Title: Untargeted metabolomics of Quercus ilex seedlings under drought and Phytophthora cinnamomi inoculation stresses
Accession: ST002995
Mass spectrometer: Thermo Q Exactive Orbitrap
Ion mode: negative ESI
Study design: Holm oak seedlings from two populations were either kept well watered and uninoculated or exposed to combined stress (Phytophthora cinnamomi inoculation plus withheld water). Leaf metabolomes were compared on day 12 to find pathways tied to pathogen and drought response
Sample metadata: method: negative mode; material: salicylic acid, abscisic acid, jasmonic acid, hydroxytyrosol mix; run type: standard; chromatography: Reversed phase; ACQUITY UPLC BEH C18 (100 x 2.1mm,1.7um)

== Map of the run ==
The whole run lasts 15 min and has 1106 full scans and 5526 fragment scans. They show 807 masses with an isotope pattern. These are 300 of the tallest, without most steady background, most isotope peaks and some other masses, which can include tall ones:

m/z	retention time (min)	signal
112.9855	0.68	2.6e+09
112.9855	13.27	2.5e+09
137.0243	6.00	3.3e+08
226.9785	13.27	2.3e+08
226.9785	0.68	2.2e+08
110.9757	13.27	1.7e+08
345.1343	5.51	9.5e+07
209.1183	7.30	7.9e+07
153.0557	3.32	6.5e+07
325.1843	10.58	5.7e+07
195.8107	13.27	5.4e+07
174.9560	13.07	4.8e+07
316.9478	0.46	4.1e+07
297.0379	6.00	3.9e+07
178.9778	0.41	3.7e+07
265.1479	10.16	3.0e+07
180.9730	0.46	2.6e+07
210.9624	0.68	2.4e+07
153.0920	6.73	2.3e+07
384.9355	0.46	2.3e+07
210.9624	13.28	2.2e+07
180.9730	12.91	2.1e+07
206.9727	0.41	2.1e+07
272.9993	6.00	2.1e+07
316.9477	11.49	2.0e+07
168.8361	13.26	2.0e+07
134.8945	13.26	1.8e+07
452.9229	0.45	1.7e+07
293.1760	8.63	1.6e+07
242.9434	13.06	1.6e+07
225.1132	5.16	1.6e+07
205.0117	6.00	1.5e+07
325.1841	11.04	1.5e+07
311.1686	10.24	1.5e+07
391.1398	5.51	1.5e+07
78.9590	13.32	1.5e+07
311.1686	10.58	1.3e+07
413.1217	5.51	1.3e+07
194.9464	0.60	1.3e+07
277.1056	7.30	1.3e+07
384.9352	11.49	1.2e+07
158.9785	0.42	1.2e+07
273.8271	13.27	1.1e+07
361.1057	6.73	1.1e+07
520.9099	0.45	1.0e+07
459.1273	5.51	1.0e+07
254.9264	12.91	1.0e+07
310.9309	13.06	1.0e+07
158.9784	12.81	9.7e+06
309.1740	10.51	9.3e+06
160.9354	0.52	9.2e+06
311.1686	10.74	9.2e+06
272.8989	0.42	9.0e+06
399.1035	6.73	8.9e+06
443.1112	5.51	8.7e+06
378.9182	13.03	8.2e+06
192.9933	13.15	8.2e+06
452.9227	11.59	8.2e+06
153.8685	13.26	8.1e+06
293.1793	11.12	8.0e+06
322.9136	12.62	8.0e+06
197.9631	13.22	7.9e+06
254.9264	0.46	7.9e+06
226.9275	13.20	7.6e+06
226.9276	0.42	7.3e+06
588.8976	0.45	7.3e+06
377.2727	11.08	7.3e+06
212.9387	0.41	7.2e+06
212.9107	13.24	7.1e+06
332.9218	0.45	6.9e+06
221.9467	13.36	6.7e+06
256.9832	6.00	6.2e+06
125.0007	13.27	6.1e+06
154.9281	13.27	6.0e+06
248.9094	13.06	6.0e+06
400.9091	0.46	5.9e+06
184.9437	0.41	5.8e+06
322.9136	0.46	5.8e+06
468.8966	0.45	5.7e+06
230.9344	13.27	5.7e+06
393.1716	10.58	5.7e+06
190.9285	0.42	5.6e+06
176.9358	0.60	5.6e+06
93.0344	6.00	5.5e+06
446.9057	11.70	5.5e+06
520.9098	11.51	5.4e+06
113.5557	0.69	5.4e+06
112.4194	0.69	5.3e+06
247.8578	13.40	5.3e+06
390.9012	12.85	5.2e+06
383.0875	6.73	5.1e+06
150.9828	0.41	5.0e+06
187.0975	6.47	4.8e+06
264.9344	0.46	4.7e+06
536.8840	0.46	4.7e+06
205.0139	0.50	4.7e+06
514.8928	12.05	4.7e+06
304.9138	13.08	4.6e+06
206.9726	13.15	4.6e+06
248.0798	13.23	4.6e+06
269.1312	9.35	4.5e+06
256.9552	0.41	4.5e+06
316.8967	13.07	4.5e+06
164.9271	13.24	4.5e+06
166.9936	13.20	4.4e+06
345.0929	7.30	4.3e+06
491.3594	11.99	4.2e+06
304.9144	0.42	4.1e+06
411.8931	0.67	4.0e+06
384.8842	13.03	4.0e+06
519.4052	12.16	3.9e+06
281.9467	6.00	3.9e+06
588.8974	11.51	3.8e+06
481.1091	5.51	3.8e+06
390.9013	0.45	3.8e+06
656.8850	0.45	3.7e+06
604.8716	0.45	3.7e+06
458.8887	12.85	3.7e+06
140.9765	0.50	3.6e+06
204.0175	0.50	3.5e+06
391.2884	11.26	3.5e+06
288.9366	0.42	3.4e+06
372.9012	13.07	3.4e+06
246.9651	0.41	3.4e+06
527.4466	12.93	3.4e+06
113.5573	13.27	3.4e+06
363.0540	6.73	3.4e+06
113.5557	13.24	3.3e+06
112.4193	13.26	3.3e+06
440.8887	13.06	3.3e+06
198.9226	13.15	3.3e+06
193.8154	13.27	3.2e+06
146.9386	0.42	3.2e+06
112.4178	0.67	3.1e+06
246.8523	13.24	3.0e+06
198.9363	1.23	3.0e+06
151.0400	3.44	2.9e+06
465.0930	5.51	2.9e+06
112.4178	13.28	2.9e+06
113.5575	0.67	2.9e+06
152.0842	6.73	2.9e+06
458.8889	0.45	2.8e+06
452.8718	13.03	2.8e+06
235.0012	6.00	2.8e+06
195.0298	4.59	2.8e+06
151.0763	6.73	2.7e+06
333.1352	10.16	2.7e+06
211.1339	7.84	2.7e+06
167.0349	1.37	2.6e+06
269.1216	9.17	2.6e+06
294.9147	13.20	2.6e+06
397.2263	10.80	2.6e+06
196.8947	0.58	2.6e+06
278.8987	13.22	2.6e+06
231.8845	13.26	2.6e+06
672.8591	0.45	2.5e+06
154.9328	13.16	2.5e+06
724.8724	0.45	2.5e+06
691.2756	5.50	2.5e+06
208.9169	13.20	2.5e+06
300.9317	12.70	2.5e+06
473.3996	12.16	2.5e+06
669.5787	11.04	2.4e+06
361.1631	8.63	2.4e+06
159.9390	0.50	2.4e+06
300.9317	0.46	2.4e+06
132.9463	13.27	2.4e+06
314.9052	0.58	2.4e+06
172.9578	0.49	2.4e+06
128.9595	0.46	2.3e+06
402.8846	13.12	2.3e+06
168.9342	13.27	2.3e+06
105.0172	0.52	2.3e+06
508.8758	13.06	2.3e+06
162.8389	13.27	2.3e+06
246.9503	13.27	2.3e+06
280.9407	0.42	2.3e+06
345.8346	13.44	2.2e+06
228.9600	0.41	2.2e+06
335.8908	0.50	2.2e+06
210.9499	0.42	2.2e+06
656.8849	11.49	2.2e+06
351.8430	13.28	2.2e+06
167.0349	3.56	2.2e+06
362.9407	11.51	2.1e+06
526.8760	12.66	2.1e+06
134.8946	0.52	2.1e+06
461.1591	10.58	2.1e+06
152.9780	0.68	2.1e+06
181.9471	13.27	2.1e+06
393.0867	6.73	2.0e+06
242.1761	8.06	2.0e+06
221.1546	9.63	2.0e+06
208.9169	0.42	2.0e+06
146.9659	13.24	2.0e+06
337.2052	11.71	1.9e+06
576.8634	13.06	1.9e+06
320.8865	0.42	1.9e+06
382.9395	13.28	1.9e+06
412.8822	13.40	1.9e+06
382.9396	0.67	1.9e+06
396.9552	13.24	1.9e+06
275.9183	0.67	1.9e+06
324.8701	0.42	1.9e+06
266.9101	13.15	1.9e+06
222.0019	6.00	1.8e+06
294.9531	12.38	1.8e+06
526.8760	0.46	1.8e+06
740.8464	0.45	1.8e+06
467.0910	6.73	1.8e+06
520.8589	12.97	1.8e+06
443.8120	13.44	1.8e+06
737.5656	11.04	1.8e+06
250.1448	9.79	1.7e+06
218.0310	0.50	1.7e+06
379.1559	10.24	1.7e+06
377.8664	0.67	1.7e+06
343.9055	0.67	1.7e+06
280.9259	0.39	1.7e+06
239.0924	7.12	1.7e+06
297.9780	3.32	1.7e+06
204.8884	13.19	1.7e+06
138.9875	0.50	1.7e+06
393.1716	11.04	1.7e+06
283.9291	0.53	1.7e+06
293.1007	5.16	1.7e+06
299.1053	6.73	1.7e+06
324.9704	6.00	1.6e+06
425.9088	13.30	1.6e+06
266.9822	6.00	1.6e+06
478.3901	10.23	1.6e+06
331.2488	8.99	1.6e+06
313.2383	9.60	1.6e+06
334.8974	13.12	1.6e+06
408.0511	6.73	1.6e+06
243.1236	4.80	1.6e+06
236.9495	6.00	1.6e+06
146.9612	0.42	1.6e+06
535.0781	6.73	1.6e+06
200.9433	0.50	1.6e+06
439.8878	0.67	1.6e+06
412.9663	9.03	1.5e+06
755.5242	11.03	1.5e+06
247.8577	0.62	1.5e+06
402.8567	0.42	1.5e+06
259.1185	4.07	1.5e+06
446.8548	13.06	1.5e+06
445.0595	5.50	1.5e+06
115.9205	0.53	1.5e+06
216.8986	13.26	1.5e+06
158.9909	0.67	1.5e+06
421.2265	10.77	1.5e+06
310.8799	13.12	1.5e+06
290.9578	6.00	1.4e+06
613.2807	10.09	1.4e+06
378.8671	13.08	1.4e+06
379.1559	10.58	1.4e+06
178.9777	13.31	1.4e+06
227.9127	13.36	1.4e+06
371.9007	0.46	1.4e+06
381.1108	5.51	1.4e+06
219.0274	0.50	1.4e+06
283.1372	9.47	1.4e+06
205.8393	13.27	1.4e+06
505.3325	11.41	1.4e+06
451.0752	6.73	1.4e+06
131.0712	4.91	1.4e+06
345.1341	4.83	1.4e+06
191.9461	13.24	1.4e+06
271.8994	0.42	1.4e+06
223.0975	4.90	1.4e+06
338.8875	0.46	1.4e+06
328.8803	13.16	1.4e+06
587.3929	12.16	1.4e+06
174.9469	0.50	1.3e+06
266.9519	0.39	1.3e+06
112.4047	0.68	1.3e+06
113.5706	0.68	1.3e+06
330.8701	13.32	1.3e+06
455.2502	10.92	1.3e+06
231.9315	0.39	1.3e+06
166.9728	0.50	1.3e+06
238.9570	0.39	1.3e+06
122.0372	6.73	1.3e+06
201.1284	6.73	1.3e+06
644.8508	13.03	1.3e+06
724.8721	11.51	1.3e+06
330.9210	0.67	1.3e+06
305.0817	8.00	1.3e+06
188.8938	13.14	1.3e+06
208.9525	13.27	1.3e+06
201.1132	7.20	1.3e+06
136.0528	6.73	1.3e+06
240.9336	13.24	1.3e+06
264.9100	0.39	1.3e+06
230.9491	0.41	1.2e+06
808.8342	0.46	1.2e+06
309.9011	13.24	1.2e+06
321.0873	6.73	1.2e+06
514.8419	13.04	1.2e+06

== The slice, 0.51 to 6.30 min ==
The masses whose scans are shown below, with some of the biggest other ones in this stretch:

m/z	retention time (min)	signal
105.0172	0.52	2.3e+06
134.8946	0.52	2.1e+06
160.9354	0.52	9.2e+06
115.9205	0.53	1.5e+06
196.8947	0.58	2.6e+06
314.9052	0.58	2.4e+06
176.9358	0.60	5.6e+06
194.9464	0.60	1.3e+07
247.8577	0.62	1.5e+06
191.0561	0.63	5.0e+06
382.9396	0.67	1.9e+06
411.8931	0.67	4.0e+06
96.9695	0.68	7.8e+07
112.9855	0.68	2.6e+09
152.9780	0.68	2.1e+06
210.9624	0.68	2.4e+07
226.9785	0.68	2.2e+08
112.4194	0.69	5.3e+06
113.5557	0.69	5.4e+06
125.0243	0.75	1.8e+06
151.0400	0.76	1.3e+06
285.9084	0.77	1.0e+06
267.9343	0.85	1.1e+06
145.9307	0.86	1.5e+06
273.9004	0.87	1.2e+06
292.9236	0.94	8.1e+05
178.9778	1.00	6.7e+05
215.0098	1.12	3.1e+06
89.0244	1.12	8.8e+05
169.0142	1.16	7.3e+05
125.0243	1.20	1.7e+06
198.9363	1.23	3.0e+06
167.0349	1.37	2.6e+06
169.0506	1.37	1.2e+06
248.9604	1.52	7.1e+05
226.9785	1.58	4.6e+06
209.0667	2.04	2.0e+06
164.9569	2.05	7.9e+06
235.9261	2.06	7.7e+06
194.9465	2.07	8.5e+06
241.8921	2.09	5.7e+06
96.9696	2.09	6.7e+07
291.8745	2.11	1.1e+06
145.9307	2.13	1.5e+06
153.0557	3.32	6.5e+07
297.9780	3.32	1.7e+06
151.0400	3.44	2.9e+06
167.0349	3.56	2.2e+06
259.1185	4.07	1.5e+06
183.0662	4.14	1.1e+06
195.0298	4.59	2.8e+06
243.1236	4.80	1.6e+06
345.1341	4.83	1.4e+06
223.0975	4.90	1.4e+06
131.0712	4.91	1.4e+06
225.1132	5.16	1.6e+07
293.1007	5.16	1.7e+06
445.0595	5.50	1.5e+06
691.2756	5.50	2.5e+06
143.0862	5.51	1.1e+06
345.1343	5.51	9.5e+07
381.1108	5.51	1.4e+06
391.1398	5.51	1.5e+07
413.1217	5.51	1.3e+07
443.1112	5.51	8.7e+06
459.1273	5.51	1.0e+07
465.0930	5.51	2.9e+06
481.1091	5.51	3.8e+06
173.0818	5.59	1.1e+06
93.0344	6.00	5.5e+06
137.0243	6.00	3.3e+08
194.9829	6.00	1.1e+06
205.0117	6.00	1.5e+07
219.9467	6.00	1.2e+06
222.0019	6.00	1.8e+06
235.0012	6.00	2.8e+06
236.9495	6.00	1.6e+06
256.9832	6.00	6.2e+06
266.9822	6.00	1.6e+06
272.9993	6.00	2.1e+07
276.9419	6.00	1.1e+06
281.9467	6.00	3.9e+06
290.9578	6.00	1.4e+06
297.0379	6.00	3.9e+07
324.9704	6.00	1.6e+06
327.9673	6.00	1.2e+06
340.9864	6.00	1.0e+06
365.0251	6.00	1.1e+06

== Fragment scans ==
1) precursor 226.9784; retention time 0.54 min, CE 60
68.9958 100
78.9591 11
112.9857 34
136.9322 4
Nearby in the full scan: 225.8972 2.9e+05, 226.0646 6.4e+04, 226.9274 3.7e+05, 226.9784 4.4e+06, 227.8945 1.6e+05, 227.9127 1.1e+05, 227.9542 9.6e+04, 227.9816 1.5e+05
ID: Ion formula C4HF6O4-; adduct and structure open. Estimated probability 0.98. Class: Carboxylic acids and derivatives.
Peak formulas, by exact mass:
  112.9857 C2F3O2-
  68.9958 CF3-

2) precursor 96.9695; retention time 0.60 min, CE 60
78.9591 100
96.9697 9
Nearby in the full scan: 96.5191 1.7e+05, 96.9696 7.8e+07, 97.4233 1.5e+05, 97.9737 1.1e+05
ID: Best ion formula, uncertain: H2O4P-. Another ion of the same compound would help confirm this. Estimated probability 0.77.
Peak formulas, by exact mass:
  96.9697 H2O4P- (precursor)
  78.9591 O3P-

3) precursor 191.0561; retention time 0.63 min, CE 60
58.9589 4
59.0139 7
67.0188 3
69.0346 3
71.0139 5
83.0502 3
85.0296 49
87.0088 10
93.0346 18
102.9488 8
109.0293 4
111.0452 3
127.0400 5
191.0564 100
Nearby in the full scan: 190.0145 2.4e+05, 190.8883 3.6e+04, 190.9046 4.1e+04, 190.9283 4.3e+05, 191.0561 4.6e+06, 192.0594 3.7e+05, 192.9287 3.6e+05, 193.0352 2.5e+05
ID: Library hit: Quinic acid; C7H12O6; [M-H]-; O=C(O)C1(O)CC(O)C(O)C(O)C1. Regioisomers cannot be ruled out by MS2.
Peak formulas, by exact mass:
  191.0564 C7H11O6- (precursor)
  127.0400 C6H7O3-
  111.0452 C6H7O2-
  109.0293 C6H5O2-
  93.0346 C6H5O-
  87.0088 C3H3O3-
  85.0296 C4H5O2-
  83.0502 C5H7O-
  71.0139 C3H3O2-
  69.0346 C4H5O-
  67.0188 C4H3O-
  59.0139 C2H3O2- acetate or sugar cross-ring ion

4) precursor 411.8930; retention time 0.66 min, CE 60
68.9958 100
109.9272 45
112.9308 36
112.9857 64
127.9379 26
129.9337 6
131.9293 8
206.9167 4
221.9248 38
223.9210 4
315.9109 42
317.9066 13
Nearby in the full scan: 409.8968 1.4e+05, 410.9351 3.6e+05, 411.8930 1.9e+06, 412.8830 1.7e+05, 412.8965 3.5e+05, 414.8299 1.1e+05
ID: Reads as inorganic or metal-containing ion. Estimated probability 0.80.

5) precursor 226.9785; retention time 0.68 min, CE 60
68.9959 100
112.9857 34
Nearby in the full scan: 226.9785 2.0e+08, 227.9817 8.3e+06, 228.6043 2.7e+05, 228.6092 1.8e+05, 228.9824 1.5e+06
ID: Best ion formula, uncertain: C4HF6O4-. Estimated probability 0.84.
Peak formulas, by exact mass:
  112.9857 C2F3O2-
  68.9959 CF3-

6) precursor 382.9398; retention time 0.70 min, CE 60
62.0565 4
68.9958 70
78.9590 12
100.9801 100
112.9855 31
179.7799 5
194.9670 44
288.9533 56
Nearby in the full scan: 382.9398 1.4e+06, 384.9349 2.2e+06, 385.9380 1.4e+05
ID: Reads as inorganic or metal-containing ion. Estimated probability 0.80.

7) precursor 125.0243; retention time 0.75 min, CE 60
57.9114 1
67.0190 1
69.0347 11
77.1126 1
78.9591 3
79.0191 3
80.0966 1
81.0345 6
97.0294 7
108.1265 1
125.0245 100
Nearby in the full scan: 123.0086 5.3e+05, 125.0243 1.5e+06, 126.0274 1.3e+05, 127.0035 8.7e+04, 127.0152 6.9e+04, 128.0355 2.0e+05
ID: Ion formula C6H5O3-; adduct and structure open. Estimated probability 1.00. Class: Phenols.
Peak formulas, by exact mass:
  125.0245 C6H5O3- (precursor)
  97.0294 C5H5O2-
  81.0345 C5H5O-
  79.0191 C5H3O-
  69.0347 C4H5O-
  67.0190 C4H3O-

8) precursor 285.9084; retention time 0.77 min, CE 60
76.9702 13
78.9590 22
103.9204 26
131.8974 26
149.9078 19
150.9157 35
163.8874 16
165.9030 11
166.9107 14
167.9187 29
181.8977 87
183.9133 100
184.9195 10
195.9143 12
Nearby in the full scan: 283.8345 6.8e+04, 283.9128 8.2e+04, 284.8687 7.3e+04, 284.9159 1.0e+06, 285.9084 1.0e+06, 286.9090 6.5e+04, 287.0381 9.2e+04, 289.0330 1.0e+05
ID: Reads as inorganic or metal-containing ion. Estimated probability 0.80.

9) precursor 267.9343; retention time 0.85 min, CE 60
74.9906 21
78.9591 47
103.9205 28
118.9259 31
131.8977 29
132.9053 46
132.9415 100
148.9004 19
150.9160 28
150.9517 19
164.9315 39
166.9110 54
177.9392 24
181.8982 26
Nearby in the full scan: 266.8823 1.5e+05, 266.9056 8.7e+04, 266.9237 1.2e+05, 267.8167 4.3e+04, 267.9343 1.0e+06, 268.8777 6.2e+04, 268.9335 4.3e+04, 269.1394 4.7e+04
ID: Reads as inorganic or metal-containing ion. Estimated probability 0.80.

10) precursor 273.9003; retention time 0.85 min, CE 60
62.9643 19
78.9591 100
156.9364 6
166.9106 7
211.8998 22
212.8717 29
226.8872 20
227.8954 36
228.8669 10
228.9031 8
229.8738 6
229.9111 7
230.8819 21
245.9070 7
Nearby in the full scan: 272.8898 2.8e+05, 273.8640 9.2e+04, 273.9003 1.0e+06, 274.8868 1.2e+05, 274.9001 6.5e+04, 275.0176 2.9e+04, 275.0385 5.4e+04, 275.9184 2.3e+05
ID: Reads as inorganic or metal-containing ion. Estimated probability 0.80.

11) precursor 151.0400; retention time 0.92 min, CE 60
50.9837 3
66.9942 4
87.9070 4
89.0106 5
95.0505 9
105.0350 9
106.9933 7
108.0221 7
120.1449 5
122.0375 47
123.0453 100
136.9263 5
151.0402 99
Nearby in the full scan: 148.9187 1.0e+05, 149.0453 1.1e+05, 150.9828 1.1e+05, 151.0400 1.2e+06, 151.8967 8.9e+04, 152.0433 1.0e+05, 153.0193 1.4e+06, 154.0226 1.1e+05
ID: Ion formula C8H7O3-; adduct and structure open. Estimated probability 1.00.
Peak formulas, by exact mass:
  151.0402 C8H7O3- (precursor)
  123.0453 C7H7O2-
  122.0375 C7H6O2-•
  105.0350 C7H5O-
  95.0505 C6H7O-

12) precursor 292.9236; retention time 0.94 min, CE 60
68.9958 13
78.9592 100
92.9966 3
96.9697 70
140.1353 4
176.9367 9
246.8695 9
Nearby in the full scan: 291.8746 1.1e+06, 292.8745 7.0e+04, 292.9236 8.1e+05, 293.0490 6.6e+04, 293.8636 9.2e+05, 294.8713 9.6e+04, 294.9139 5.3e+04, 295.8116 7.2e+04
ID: Reads as inorganic or metal-containing ion. Estimated probability 0.80.

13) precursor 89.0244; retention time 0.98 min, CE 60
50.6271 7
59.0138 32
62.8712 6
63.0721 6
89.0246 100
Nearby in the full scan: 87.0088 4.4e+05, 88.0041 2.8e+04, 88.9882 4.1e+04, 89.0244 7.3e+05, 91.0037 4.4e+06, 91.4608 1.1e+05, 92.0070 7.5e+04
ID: Ion C3H5O3-, likely [M-H]- of C3H6O3; structure open. A better scan would help confirm this. Estimated probability 0.91.
Possible structures for C3H6O3 [M-H]- (probability):
  Dihydroxyacetone, O=C(CO)CO (0.32)
  2-methyloxirane-2,3-diol, CC1(O)OC1O (0.09)
  3-hydroxypropionic acid, O=C(O)CCO (0.08)
  Methoxyacetic acid, COCC(=O)O (0.08)
  other (0.43)
Peak formulas, by exact mass:
  89.0246 C3H5O3- (precursor)
  59.0138 C2H3O2-

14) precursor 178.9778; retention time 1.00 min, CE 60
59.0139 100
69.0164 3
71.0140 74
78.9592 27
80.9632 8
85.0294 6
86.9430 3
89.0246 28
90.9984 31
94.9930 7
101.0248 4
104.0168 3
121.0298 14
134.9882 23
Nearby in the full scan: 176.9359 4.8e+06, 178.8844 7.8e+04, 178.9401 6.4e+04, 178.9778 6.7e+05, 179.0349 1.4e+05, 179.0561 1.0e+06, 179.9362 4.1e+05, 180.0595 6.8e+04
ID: Formula: undetermined. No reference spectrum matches. The spectrum may be mixed.

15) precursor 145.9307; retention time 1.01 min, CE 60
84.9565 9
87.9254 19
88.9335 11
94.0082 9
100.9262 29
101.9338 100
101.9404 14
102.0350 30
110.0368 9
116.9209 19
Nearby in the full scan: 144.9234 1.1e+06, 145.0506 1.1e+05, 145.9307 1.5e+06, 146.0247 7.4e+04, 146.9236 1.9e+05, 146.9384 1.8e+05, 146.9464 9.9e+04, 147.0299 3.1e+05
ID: Reads as inorganic or metal-containing ion. Estimated probability 0.80.

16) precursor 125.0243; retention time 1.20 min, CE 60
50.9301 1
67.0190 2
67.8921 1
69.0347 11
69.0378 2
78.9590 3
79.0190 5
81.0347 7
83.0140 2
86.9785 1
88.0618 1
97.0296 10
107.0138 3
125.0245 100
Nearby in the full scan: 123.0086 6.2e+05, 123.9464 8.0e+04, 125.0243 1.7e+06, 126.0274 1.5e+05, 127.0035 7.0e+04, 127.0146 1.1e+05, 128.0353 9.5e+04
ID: [M-H]- of C6H6O3. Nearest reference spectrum Pyrogallol, Oc1cccc(O)c1O; the fit is partial, so an isomer is as likely. Alternative with the same formula: 1,2,4-benzenetriol (Oc1ccc(O)c(O)c1).
Peak formulas, by exact mass:
  125.0245 C6H5O3- (precursor)
  97.0296 C5H5O2-
  81.0347 C5H5O-
  79.0190 C5H3O-
  69.0347 C4H5O-

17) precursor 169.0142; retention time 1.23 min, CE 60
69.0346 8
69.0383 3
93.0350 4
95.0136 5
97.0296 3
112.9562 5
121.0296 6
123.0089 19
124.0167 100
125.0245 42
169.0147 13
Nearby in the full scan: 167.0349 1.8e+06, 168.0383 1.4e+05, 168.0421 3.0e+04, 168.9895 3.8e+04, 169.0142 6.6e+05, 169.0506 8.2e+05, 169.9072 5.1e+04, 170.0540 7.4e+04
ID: Ion formula C7H5O5-; adduct and structure open. Estimated probability 1.00.
Peak formulas, by exact mass:
  169.0147 C7H5O5- (precursor)
  125.0245 C6H5O3-
  124.0167 C6H4O3-•
  95.0136 C5H3O2-
  69.0346 C4H5O-

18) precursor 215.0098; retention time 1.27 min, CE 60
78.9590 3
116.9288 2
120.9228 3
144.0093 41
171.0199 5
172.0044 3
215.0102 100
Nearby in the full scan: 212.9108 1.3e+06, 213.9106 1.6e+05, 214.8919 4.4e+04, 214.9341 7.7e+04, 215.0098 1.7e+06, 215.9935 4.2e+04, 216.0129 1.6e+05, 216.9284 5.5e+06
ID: Ion C10H3N2O4-, likely [M-H]- of C10H4N2O4; structure open. Estimated probability 0.99.
Possible structures for C10H4N2O4 [M-H]- (probability):
  pyrrolo[3,4-f]isoindole-1,3,5,7-tetrone, O=c1[nH]c(=O)c2cc3c(=O)[nH]c(=O)c3cc12 (0.49)
  pyrrolo[3,4-e]isoindole-1,3,6,8-tetrone, O=c1[nH]c(=O)c2c1ccc1c(=O)[nH]c(=O)c12 (0.11)
  3,5-diiminofuro[3,4-f][2]benzofuran-1,7-dione, N=c1oc(=O)c2cc3c(=O)oc(=N)c3cc12 (0.04)
  other (0.36)

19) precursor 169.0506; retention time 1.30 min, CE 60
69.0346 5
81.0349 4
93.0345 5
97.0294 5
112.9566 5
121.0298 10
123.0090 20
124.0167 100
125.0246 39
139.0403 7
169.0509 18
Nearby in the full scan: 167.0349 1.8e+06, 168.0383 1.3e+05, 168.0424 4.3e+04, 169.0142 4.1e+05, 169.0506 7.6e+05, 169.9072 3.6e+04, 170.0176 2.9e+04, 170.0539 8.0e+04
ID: Ion C8H9O4-, likely [M-H]- of C8H10O4; structure open. Estimated probability 0.98.
Peak formulas, by exact mass:
  169.0509 C8H9O4- (precursor)
  139.0403 C7H7O3-
  125.0246 C6H5O3-
  124.0167 C6H4O3-•
  121.0298 C7H5O2-
  97.0294 C5H5O2-
  93.0345 C6H5O-
  69.0346 C4H5O-

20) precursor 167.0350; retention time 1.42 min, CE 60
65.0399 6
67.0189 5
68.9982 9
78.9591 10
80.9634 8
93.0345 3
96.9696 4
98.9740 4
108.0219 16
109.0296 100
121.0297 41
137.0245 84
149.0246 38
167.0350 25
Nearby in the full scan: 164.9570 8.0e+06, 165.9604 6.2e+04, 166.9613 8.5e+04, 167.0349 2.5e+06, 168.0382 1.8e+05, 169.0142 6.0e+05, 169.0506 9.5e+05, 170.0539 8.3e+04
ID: Ion formula C8H7O4-; adduct and structure open. Estimated probability 1.00.
Peak formulas, by exact mass:
  167.0350 C8H7O4- (precursor)
  149.0246 C8H5O3-
  137.0245 C7H5O3-
  121.0297 C7H5O2-
  109.0296 C6H5O2-
  108.0219 C6H4O2-•
  68.9982 C3HO2-
  67.0189 C4H3O-
  65.0399 C5H5-

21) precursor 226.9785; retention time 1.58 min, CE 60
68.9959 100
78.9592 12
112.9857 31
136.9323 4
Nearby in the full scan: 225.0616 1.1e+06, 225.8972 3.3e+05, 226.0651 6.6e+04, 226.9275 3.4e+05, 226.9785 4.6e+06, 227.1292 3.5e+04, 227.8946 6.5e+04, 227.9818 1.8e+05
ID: Ion formula C4HF6O4-; adduct and structure open. Estimated probability 0.98.
Peak formulas, by exact mass:
  112.9857 C2F3O2-
  68.9959 CF3-

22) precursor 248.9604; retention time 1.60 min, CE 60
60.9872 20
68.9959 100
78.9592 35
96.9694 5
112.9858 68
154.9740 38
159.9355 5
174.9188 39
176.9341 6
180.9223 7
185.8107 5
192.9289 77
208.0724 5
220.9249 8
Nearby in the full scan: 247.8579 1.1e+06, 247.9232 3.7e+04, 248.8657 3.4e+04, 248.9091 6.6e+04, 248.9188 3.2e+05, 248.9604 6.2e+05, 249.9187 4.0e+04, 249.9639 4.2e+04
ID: Ion formula C4F6NaO4-; adduct and structure open. Another ion of the same compound would help confirm this. Estimated probability 0.96.
Peak formulas, by exact mass:
  154.9740 C2F4NaO2-
  112.9858 C2F3O2-
  68.9959 CF3-

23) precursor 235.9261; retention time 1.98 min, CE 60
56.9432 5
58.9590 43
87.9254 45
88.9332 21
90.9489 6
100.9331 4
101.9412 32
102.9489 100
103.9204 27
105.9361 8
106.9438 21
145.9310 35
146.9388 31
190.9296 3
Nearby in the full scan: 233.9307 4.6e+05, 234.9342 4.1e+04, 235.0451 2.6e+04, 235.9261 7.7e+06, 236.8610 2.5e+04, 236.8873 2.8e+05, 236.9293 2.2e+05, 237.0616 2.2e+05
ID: Reads as inorganic or metal-containing ion. Estimated probability 0.80.

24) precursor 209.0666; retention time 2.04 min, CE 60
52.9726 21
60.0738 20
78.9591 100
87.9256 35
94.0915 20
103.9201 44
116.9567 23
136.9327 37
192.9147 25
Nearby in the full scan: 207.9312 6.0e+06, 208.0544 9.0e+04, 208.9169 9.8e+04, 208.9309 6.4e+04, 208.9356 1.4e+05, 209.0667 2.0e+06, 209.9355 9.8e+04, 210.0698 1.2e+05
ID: Ion formula C7H13O7-; adduct and structure open. A better scan would help confirm this. Much of the strong signal is not assigned to this ion.

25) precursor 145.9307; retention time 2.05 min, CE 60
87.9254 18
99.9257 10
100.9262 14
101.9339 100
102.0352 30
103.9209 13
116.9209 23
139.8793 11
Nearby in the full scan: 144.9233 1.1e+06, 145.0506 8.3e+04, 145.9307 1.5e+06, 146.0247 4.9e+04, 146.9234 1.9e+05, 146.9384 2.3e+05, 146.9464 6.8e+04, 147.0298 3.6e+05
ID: Reads as inorganic or metal-containing ion. Estimated probability 0.80.

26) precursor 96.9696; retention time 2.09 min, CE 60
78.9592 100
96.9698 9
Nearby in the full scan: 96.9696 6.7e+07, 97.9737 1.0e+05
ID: Best ion formula, uncertain: H2O4P-. Another ion of the same compound would help confirm this. Estimated probability 0.81.
Peak formulas, by exact mass:
  96.9698 H2O4P- (precursor)
  78.9592 O3P-

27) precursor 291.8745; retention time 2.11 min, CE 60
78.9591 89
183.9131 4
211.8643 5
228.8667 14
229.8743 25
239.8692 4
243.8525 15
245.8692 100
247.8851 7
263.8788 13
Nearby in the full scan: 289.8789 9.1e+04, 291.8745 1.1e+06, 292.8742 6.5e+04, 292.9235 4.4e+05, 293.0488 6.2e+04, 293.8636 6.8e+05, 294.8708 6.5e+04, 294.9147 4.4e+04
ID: Reads as inorganic or metal-containing ion. Estimated probability 0.80.

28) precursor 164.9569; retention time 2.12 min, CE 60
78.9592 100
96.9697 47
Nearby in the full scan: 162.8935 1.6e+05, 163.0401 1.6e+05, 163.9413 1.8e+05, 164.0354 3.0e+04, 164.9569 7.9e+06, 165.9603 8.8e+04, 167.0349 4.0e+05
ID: [M+Na-2H]- of CH5O6P; a weak lead is dihydroxymethyl dihydrogen phosphate, O=P(O)(O)OC(O)O or something close to it. Another ion of the same compound would help confirm this. Estimated probability 0.51.
Peak formulas, by exact mass:
  96.9697 H2O4P-
  78.9592 O3P-

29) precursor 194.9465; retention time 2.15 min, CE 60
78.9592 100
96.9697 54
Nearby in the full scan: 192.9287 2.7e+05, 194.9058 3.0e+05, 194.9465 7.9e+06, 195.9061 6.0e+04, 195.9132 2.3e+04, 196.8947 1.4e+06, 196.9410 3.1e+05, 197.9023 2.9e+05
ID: Reads as inorganic or metal-containing ion. Estimated probability 0.80.

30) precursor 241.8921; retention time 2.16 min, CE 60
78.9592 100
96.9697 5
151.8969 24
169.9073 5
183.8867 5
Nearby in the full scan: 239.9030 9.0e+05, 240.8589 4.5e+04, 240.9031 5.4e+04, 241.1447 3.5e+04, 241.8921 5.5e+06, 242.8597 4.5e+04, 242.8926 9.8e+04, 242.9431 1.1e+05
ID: Reads as inorganic or metal-containing ion. Estimated probability 0.80.

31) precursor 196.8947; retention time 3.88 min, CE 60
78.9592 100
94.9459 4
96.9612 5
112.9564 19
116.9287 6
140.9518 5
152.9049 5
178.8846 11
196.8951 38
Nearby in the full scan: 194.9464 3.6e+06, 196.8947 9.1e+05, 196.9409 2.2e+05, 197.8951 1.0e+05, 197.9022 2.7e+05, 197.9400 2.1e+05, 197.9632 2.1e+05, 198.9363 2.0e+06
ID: Reads as inorganic or metal-containing ion. Estimated probability 0.80.

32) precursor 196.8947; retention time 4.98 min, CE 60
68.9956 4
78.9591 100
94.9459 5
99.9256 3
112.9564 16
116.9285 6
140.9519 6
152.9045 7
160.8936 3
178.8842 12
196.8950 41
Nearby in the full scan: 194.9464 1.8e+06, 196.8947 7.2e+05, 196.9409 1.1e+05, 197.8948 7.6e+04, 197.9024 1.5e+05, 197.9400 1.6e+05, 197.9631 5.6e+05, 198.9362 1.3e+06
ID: Reads as inorganic or metal-containing ion. Estimated probability 0.80.

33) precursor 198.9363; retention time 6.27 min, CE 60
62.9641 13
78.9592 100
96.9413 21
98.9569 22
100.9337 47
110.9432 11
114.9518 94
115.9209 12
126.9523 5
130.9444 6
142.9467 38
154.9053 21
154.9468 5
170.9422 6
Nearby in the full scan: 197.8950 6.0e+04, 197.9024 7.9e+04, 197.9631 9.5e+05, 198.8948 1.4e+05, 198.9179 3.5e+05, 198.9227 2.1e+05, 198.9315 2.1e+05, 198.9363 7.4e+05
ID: Reads as inorganic or metal-containing ion. Estimated probability 0.80. The spectrum may be mixed.

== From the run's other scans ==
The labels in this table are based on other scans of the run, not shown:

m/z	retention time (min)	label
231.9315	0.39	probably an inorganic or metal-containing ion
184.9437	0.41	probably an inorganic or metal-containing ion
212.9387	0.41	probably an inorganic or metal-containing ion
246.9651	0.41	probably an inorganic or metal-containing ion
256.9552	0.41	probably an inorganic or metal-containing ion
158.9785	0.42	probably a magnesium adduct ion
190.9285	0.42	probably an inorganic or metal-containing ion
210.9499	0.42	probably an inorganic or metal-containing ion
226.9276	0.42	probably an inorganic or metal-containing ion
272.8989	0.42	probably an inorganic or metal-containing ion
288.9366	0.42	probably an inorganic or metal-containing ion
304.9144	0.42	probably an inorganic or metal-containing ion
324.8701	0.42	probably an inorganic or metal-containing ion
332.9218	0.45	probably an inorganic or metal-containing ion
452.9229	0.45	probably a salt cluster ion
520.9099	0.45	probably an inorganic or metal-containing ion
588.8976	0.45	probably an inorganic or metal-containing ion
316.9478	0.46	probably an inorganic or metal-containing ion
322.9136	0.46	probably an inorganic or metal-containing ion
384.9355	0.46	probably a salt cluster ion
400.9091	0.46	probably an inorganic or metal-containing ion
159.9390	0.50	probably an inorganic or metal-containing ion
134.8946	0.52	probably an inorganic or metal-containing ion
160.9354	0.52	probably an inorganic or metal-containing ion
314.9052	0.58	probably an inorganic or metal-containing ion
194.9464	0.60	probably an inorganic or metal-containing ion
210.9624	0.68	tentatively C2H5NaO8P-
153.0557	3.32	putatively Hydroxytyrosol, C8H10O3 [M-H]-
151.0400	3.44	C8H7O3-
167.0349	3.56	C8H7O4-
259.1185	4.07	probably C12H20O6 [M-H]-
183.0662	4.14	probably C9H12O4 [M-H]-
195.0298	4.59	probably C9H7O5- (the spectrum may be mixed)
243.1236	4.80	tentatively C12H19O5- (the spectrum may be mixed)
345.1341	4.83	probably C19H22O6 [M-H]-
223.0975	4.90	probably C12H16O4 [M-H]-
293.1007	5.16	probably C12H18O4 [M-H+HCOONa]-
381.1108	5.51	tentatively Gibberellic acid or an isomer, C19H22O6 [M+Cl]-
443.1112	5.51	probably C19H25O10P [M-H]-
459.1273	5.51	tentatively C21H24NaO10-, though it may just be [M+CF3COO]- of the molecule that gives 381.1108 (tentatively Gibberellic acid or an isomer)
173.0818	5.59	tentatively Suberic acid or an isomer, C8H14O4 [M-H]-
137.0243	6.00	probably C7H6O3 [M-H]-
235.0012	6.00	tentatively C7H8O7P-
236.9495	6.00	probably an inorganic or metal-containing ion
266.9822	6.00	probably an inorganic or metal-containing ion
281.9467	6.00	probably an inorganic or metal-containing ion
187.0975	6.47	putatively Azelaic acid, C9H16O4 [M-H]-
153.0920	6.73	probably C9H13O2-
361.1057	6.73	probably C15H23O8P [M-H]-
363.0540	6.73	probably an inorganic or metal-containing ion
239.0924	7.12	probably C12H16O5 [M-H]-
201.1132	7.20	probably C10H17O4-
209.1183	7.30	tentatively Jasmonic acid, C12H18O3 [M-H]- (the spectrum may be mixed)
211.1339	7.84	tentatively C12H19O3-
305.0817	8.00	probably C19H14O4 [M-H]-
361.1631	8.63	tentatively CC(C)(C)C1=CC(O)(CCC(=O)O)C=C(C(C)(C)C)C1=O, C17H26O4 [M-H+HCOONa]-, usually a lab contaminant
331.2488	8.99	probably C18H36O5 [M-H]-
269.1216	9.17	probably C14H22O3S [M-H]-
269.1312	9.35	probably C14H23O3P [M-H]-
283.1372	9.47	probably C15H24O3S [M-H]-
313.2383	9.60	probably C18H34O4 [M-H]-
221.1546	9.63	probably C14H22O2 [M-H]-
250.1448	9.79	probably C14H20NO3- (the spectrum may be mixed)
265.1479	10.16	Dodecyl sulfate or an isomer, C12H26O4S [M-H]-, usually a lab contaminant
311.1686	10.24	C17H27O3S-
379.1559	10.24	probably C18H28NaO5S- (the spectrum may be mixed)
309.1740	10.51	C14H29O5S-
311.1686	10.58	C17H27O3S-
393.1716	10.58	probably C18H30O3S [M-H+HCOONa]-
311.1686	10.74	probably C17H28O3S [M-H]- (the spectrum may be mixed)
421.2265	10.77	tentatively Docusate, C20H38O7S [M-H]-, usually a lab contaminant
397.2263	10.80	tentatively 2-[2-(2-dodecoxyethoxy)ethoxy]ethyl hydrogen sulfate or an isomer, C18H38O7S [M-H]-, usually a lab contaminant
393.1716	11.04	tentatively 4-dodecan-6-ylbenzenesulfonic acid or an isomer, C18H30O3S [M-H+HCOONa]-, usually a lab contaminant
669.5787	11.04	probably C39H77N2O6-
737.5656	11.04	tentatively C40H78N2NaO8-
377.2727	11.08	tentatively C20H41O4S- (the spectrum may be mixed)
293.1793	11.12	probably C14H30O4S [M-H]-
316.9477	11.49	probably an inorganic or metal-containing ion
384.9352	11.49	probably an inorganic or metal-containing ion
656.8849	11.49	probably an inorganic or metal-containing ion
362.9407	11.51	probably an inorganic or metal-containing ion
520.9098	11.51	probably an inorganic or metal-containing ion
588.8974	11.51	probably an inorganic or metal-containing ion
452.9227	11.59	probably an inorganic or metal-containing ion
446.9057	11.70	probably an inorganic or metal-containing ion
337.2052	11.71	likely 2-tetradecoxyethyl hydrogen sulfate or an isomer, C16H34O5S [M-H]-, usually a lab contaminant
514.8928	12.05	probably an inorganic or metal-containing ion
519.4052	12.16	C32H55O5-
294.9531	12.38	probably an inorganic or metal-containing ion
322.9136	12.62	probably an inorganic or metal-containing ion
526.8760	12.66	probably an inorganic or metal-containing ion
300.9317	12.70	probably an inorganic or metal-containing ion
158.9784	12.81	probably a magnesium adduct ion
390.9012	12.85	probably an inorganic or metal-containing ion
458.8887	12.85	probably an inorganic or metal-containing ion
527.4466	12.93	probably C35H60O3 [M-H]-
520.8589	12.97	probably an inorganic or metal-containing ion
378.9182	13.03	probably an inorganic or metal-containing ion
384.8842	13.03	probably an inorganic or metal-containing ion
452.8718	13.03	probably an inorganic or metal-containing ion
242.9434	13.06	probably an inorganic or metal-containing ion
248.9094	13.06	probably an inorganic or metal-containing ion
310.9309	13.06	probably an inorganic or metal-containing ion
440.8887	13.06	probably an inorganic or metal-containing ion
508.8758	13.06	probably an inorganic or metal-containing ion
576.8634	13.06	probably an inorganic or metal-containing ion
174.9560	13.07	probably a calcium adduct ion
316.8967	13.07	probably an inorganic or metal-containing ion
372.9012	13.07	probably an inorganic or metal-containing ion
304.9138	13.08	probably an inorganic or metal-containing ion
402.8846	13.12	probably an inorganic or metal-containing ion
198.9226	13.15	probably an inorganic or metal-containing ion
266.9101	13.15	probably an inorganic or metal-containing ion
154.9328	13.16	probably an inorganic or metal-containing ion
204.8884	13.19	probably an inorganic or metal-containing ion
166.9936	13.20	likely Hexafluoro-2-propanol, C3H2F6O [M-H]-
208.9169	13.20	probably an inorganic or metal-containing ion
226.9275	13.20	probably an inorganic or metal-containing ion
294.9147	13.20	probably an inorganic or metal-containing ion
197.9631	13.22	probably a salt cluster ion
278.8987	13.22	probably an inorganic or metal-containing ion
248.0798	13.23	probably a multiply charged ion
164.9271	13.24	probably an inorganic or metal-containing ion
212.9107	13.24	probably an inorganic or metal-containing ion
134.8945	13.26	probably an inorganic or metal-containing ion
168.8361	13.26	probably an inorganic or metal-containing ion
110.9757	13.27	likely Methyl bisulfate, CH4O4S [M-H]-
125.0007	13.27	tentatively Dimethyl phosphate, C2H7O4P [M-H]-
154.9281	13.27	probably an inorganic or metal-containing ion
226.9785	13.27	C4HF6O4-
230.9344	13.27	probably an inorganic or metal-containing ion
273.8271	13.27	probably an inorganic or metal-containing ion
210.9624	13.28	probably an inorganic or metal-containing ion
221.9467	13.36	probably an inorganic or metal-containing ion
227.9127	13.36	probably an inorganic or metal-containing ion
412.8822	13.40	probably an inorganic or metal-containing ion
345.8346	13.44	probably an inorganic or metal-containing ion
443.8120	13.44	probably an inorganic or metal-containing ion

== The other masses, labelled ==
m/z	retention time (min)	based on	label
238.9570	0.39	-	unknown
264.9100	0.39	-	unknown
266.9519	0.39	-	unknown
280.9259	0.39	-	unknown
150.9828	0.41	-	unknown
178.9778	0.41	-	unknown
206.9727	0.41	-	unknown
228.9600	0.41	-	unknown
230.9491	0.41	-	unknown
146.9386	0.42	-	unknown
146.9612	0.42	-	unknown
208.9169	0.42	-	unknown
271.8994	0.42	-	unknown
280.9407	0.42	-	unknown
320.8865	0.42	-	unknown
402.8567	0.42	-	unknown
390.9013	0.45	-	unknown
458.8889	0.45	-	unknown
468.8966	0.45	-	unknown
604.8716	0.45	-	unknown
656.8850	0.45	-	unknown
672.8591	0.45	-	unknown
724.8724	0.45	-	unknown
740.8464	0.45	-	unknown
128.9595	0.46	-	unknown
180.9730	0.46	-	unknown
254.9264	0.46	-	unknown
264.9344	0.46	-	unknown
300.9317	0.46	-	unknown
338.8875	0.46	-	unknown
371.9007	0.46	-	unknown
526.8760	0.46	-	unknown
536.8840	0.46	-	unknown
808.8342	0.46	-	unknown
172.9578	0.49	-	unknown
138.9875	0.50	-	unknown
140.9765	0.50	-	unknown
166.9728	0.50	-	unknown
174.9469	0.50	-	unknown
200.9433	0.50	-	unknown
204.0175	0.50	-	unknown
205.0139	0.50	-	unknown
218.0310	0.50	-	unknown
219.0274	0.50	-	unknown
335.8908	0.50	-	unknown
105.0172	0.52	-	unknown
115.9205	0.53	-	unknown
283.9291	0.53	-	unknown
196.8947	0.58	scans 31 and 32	probably an inorganic or metal-containing ion
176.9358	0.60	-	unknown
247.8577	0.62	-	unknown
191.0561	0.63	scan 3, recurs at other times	putatively Quinic acid, C7H12O6 [M-H]- (perhaps background, or a peak's tail)
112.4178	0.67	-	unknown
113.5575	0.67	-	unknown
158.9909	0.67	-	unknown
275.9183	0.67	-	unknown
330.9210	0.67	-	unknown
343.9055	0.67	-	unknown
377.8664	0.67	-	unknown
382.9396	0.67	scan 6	probably an inorganic or metal-containing ion
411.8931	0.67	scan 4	probably an inorganic or metal-containing ion
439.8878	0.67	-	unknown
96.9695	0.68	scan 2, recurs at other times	tentatively H2O4P- (perhaps background, or a peak's tail)
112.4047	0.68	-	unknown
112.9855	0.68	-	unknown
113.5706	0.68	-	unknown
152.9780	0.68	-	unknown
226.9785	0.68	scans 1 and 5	C4HF6O4-
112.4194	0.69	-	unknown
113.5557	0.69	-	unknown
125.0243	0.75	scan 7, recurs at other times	C6H5O3- (perhaps background, or a peak's tail)
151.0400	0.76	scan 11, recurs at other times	C8H7O3- (perhaps background, or a peak's tail)
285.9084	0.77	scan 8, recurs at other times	probably an inorganic or metal-containing ion (perhaps background, or a peak's tail)
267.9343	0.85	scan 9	probably an inorganic or metal-containing ion
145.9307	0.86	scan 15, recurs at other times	probably an inorganic or metal-containing ion (perhaps background, or a peak's tail)
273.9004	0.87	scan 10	probably an inorganic or metal-containing ion
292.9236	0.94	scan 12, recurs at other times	probably an inorganic or metal-containing ion (perhaps background, or a peak's tail)
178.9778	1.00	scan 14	unknown
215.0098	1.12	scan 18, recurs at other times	probably C10H4N2O4 [M-H]- (perhaps background, or a peak's tail)
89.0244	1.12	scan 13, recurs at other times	probably C3H6O3 [M-H]- (perhaps background, or a peak's tail)
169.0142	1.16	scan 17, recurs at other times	C7H5O5- (perhaps background, or a peak's tail)
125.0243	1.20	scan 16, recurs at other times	tentatively Pyrogallol or an isomer, C6H6O3 [M-H]- (perhaps background, or a peak's tail)
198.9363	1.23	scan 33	probably an inorganic or metal-containing ion
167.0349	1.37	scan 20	C8H7O4-
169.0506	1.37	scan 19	probably C8H10O4 [M-H]-
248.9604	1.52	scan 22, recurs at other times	probably C4F6NaO4- (perhaps background, or a peak's tail)
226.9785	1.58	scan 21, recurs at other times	C4HF6O4- (perhaps background, or a peak's tail)
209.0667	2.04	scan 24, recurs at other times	probably C7H13O7- (the spectrum may be mixed) (perhaps background, or a peak's tail)
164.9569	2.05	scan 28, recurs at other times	tentatively dihydroxymethyl dihydrogen phosphate or an isomer, CH5O6P [M+Na-2H]- (perhaps background, or a peak's tail)
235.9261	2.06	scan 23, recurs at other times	probably an inorganic or metal-containing ion (perhaps background, or a peak's tail)
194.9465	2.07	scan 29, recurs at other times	probably an inorganic or metal-containing ion (perhaps background, or a peak's tail)
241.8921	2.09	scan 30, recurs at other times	probably an inorganic or metal-containing ion (perhaps background, or a peak's tail)
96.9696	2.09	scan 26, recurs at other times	tentatively H2O4P- (perhaps background, or a peak's tail)
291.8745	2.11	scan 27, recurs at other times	probably an inorganic or metal-containing ion (perhaps background, or a peak's tail)
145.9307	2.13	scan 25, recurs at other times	probably an inorganic or metal-containing ion (perhaps background, or a peak's tail)
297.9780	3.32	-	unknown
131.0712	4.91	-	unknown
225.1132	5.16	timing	probably [M-H]- of the molecule that gives 293.1007 (C12H18O4)
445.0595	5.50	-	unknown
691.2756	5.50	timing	probably [2M-H]- of the molecule that gives 381.1108 (tentatively Gibberellic acid or an isomer)
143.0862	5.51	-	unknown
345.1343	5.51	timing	probably [M-H]- of the molecule that gives 381.1108 (tentatively Gibberellic acid or an isomer)
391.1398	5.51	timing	probably [M+HCOO]- of the molecule that gives 381.1108 (tentatively Gibberellic acid or an isomer)
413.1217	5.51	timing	probably [M-H+HCOONa]- of the molecule that gives 381.1108 (tentatively Gibberellic acid or an isomer)
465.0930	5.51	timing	probably [M+Na-2H]- of the molecule that gives 443.1112 (C19H25O10P)
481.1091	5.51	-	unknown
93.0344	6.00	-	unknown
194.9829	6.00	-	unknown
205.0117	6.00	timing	probably [M-H+HCOONa]- of the molecule that gives 137.0243 (C7H6O3)
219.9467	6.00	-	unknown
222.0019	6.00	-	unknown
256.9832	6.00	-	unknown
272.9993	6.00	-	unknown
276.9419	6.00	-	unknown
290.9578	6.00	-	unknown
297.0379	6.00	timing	probably [2M+Na-2H]- of the molecule that gives 137.0243 (C7H6O3)
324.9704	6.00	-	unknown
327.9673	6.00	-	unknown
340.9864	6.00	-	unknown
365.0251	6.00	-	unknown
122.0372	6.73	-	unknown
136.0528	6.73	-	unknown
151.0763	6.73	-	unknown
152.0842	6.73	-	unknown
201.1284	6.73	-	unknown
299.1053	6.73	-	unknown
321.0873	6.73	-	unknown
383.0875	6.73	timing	probably [M+Na-2H]- of the molecule that gives 361.1057 (C15H23O8P)
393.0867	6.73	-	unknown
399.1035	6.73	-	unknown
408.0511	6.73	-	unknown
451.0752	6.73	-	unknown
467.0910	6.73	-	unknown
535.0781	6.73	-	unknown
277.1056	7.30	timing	probably [M-H+HCOONa]- of the molecule that gives 209.1183 (tentatively Jasmonic acid)
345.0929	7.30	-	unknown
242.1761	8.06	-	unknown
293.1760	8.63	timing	probably [M-H]- of the molecule that gives 361.1631 (tentatively CC(C)(C)C1=CC(O)(CCC(=O)O)C=C(C(C)(C)C)C1=O), usually a lab contaminant
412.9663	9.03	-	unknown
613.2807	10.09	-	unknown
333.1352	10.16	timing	probably [M-H+HCOONa]- of the molecule that gives 265.1479 (Dodecyl sulfate or an isomer), usually a lab contaminant
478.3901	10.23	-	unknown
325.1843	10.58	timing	probably [M-H]- of the molecule that gives 393.1716 (C18H30O3S)
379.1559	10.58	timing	probably [M-H+HCOONa]- of the molecule that gives 311.1686 (C17H28O3S)
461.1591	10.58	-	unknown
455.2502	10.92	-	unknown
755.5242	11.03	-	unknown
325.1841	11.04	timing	probably [M-H]- of the molecule that gives 393.1716 (tentatively 4-dodecan-6-ylbenzenesulfonic acid or an isomer), usually a lab contaminant
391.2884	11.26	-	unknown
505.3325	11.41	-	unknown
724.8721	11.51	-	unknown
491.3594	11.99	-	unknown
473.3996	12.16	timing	probably [M-H]- of the molecule that gives 519.4052 (C31H54O3)
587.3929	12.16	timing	probably [M+HCOO+HCOONa]- of the molecule that gives 519.4052 (C31H54O3)
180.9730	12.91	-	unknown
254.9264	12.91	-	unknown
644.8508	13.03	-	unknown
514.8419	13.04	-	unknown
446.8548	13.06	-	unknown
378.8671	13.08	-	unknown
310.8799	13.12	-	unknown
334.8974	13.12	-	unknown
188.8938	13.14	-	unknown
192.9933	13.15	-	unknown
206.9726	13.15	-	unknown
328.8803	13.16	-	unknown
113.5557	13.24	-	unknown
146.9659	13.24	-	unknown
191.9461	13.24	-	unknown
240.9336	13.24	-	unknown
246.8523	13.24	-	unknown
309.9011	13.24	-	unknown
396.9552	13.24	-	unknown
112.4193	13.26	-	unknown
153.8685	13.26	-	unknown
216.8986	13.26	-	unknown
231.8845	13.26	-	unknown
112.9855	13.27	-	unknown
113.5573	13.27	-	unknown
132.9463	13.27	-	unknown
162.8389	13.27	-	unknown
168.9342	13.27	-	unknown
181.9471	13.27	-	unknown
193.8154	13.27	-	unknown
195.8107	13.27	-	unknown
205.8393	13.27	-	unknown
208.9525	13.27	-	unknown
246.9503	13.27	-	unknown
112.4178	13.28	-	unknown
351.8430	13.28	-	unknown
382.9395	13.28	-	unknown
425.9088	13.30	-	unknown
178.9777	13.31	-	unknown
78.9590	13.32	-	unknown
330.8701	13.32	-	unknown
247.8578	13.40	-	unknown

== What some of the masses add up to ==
- At 5.16 min, 2 masses probably come from one molecule, C12H18O4: 293.1007 [M-H+HCOONa]- and 225.1132 [M-H]-.
- At 5.51 min, 5 masses probably come from one molecule, tentatively Gibberellic acid or an isomer (C19H22O6): 381.1108 [M+Cl]-, 345.1343 [M-H]-, 391.1398 [M+HCOO]-, 413.1217 [M-H+HCOONa]- and 691.2756 [2M-H]-.
- At 5.51 min, 2 masses probably come from one molecule, C19H25O10P: 443.1112 [M-H]- and 465.0930 [M+Na-2H]-.
- At 6.00 min, 3 masses probably come from one molecule, C7H6O3: 137.0243 [M-H]-, 205.0117 [M-H+HCOONa]- and 297.0379 [2M+Na-2H]-.
- At 6.73 min, 2 masses probably come from one molecule, C15H23O8P: 361.1057 [M-H]- and 383.0875 [M+Na-2H]-.
- At 7.30 min, 2 masses probably come from one molecule, tentatively Jasmonic acid (C12H18O3): 209.1183 [M-H]- and 277.1056 [M-H+HCOONa]-.
- At 8.63 min, 2 masses probably come from one molecule, tentatively CC(C)(C)C1=CC(O)(CCC(=O)O)C=C(C(C)(C)C)C1=O (C17H26O4), usually a lab contaminant: 361.1631 [M-H+HCOONa]- and 293.1760 [M-H]-.
- At 10.16 min, 2 masses probably come from one molecule, Dodecyl sulfate or an isomer (C12H26O4S), usually a lab contaminant: 265.1479 [M-H]- and 333.1352 [M-H+HCOONa]-.
- At 10.58 min, 2 masses probably come from one molecule, C18H30O3S: 393.1716 [M-H+HCOONa]- and 325.1843 [M-H]-.
- At 10.58 min, 2 masses probably come from one molecule, C17H28O3S: 311.1686 [M-H]- and 379.1559 [M-H+HCOONa]-.
- At 11.04 min, 2 masses probably come from one molecule, tentatively 4-dodecan-6-ylbenzenesulfonic acid or an isomer (C18H30O3S), usually a lab contaminant: 393.1716 [M-H+HCOONa]- and 325.1841 [M-H]-.
- At 12.16 min, 3 masses probably come from one molecule, C31H54O3: 519.4052 [M+HCOO]-, 473.3996 [M-H]- and 587.3929 [M+HCOO+HCOONa]-.